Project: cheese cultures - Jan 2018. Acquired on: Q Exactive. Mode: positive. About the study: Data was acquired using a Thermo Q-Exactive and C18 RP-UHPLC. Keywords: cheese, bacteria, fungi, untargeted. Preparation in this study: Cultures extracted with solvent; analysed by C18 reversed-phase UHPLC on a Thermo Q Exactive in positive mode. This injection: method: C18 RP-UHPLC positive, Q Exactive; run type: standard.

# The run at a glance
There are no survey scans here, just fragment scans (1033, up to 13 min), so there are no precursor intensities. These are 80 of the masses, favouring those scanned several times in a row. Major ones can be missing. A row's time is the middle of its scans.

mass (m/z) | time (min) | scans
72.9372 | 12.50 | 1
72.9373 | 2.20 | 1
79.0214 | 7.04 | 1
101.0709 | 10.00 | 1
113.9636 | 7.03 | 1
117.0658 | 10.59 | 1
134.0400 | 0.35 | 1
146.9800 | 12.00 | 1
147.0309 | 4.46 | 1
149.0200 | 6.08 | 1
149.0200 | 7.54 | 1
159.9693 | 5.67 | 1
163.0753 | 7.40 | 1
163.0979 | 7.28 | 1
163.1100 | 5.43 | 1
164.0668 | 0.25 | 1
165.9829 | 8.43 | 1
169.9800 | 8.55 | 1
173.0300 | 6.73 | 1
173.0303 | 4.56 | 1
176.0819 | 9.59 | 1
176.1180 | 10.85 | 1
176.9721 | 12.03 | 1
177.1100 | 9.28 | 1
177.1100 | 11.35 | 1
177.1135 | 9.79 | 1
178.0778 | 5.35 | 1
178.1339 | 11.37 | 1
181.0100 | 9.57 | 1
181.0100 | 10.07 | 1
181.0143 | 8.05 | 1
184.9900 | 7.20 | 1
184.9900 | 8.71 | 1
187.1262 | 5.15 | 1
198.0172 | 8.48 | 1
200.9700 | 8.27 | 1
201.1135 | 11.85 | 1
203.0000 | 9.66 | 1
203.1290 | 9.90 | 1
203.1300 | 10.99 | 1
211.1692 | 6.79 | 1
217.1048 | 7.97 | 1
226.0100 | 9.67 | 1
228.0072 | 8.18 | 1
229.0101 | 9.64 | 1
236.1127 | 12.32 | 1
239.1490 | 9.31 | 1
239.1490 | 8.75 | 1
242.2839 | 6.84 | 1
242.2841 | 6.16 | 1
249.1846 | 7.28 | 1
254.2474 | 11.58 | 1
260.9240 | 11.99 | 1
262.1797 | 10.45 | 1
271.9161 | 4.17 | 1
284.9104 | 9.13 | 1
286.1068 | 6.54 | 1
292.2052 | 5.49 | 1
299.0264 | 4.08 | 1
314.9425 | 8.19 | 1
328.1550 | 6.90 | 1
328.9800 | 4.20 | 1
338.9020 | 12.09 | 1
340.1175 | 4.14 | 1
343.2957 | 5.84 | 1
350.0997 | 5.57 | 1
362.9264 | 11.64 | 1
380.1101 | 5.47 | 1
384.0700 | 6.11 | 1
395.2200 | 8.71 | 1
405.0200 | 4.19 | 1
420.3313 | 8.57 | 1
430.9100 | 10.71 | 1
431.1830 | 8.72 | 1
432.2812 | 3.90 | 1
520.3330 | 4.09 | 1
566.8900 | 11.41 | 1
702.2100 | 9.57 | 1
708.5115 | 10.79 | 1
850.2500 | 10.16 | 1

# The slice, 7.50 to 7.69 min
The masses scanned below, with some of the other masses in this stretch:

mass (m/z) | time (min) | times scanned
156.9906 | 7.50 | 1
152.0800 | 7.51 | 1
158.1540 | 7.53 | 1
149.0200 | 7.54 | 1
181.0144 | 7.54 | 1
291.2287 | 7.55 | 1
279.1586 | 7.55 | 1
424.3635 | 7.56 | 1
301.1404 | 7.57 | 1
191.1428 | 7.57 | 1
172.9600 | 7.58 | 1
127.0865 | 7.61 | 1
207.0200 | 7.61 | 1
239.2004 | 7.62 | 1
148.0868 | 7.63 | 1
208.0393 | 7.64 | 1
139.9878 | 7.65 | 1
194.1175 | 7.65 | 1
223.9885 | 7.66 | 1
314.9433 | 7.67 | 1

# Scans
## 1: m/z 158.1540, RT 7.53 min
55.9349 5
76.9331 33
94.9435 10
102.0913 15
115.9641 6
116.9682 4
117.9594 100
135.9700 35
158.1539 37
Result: Ion formula probably C9H20NO+. Some main peaks are unassigned, so the spectrum may be mixed.

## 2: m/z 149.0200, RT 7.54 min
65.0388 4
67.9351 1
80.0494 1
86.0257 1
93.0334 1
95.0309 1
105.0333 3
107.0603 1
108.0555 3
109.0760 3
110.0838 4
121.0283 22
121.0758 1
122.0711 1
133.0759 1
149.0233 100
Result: Unassigned.

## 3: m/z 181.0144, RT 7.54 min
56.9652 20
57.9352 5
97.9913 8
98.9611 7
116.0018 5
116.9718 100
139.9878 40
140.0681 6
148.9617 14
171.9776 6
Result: Likely inorganic or metal-containing ion.

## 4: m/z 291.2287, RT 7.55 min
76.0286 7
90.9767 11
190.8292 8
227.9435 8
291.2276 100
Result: Ion formula C17H32NaO2+; adduct and structure open. This ion alone may not settle the call.

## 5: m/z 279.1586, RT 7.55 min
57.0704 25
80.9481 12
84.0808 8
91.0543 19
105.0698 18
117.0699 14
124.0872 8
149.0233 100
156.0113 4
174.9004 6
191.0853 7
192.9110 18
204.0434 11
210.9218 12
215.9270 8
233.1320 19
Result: C16H23O4+; most likely C16H22O4 as [M+H]+. No structure assigned. Likely class: Benzene and substituted derivatives.
Ranked candidates for C16H22O4 [M+H]+: 0.10 Diisobutyl phthalate, CC(C)COC(=O)c1ccccc1C(=O)OCC(C)C | 0.05 O=C1CCC2(CC1)OOC1(O2)C2CC3CC(C2)CC1C3 | 0.04 Dibutyl phthalate, CCCCOC(=O)c1ccccc1C(=O)OCCCC | 0.81 something else
Assigned peaks: m/z 191.0853 C15H11+ | m/z 149.0233 C8H5O3+ | m/z 117.0699 C9H9+ | m/z 105.0698 C8H9+ | m/z 91.0543 C7H7+ | m/z 57.0704 C4H9+

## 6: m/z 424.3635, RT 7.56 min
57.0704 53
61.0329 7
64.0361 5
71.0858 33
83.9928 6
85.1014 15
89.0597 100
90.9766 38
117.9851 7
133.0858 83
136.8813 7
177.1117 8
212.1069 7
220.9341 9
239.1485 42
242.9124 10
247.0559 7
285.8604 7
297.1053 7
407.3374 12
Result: Tentatively Laureth-5, CCCCCCCCCCCCOCCOCCOCCOCCOCCO or a related isomer (C22H46O6, [M+NH4]+). Likely class: Organooxygen compounds.
Assigned peaks: m/z 407.3374 C22H47O6+ loss of NH3 | m/z 239.1485 C10H23O6+ | m/z 85.1014 C6H13+ | m/z 71.0858 C5H11+ | m/z 57.0704 C4H9+

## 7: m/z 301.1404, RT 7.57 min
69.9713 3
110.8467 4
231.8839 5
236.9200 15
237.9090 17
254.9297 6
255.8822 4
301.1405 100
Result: Appears at about the same time as scan 5, and the two masses fit one molecule, C16H22O4, as [M+H]+ there and [M+Na]+ here. That would make the ion C16H22NaO4+.

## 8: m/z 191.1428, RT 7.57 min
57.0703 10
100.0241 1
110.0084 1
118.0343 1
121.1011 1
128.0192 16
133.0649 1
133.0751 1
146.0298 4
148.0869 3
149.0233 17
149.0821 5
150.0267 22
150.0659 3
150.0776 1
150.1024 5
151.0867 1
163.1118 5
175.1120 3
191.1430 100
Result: Ion formula probably C13H19O+. Possibly formed in the source.

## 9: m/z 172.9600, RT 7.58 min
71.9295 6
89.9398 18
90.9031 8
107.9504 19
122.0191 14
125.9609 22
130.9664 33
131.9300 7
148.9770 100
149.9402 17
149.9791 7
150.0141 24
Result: Likely inorganic or metal-containing ion.

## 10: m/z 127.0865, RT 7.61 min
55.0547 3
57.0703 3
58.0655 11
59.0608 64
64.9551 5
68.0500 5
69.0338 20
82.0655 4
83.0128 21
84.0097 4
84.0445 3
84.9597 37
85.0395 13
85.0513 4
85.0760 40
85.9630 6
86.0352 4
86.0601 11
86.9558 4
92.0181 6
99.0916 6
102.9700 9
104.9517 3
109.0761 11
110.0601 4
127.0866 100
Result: [M+H]+ of C6H10N2O; best candidate, uncertain: 2,4-dimethyl-4,5-dihydro-1H-pyrimidin-6-one, CC1=NC(C)CC(=O)N1.
Ranked candidates for C6H10N2O [M+H]+: 0.62 2,4-dimethyl-4,5-dihydro-1H-pyrimidin-6-one, CC1=NC(C)CC(=O)N1 | 0.04 2-methyl-1,4,5,6-tetrahydro-1,3-diazepin-7-one, CC1=NCCCC(=O)N1 | 0.34 something else
Assigned peaks: m/z 127.0866 precursor | m/z 110.0601 C6H8NO+ loss of NH3 | m/z 109.0761 C6H9N2+ loss of H2O | m/z 99.0916 C5H11N2+ loss of CO | m/z 86.0601 C4H8NO+ loss of C2H3N | m/z 85.0760 C4H9N2+ loss of C2H2O | m/z 85.0395 C3H5N2O+ loss of C3H6 | m/z 84.0445 C4H6NO+ loss of C2H5N | m/z 82.0655 C5H8N+ loss of CH3NO | m/z 69.0338 C4H5O+ loss of C2H6N2 | m/z 68.0500 C4H6N+ loss of C2H5NO | m/z 59.0608 C2H7N2+ loss of C4H4O | m/z 58.0655 C3H8N+ loss of C3H3NO | m/z 57.0703 C4H9+ loss of C2H2N2O | m/z 55.0547 C4H7+ loss of C2H4N2O

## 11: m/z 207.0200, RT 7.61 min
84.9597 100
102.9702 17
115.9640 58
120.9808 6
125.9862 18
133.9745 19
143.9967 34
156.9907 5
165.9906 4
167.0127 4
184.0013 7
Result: Likely inorganic or metal-containing ion.

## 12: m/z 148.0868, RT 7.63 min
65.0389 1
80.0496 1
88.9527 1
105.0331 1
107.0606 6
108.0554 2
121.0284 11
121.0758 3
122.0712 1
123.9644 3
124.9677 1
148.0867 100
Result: Ion formula C8H10N3+; adduct and structure open.

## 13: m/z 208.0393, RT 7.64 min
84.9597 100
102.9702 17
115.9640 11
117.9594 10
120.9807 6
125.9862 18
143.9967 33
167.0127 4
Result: Reads as calcium adduct ion (CaC7H10N3O2+).

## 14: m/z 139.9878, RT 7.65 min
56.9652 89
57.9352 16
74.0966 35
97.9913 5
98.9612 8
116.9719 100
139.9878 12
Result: Likely inorganic or metal-containing ion.

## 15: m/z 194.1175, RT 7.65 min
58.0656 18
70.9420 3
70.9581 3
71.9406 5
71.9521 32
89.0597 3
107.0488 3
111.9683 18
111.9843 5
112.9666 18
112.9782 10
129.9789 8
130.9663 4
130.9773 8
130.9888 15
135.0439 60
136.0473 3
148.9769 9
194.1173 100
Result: C11H16NO2+; most likely C11H16NO2 as [M]+. No structure assigned.

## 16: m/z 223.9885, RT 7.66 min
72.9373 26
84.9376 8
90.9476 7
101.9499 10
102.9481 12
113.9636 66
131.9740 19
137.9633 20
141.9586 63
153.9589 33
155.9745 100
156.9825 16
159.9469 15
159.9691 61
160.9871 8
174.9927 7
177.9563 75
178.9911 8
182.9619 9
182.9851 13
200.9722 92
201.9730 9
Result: Likely inorganic or metal-containing ion.

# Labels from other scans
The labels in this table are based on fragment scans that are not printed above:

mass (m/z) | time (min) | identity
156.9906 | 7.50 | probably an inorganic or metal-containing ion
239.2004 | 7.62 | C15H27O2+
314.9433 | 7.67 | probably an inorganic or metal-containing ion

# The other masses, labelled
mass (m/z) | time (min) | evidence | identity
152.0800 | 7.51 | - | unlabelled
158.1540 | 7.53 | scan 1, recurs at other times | tentatively C9H20NO+ (the spectrum may be mixed) (perhaps background, or a peak's tail)
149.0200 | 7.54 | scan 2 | unlabelled
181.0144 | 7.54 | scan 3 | probably an inorganic or metal-containing ion
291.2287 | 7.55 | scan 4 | probably C17H32NaO2+
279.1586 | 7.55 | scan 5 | probably C16H22O4 [M+H]+
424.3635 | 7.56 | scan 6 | tentatively Laureth-5 or an isomer, C22H46O6 [M+NH4]+, usually a lab contaminant
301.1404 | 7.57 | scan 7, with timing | probably [M+Na]+ of the molecule that gives 279.1586 (C16H22O4)
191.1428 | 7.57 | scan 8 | tentatively C13H19O+
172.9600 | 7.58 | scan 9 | probably an inorganic or metal-containing ion
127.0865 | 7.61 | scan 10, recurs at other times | tentatively 2,4-dimethyl-4,5-dihydro-1H-pyrimidin-6-one, C6H10N2O [M+H]+ (perhaps background, or a peak's tail)
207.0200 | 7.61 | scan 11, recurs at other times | probably an inorganic or metal-containing ion (perhaps background, or a peak's tail)
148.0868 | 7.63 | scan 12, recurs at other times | probably C8H10N3+ (perhaps background, or a peak's tail)
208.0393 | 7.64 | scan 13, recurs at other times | probably a calcium adduct ion (perhaps background, or a peak's tail)
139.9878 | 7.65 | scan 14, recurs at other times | probably an inorganic or metal-containing ion (perhaps background, or a peak's tail)
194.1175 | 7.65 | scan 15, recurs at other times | probably C11H16NO2 [M]+ (perhaps background, or a peak's tail)
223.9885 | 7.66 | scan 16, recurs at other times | probably an inorganic or metal-containing ion (perhaps background, or a peak's tail)

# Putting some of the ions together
- At 7.55 min, 2 masses probably come from one molecule, C16H22O4: 279.1586 [M+H]+ and 301.1404 [M+Na]+.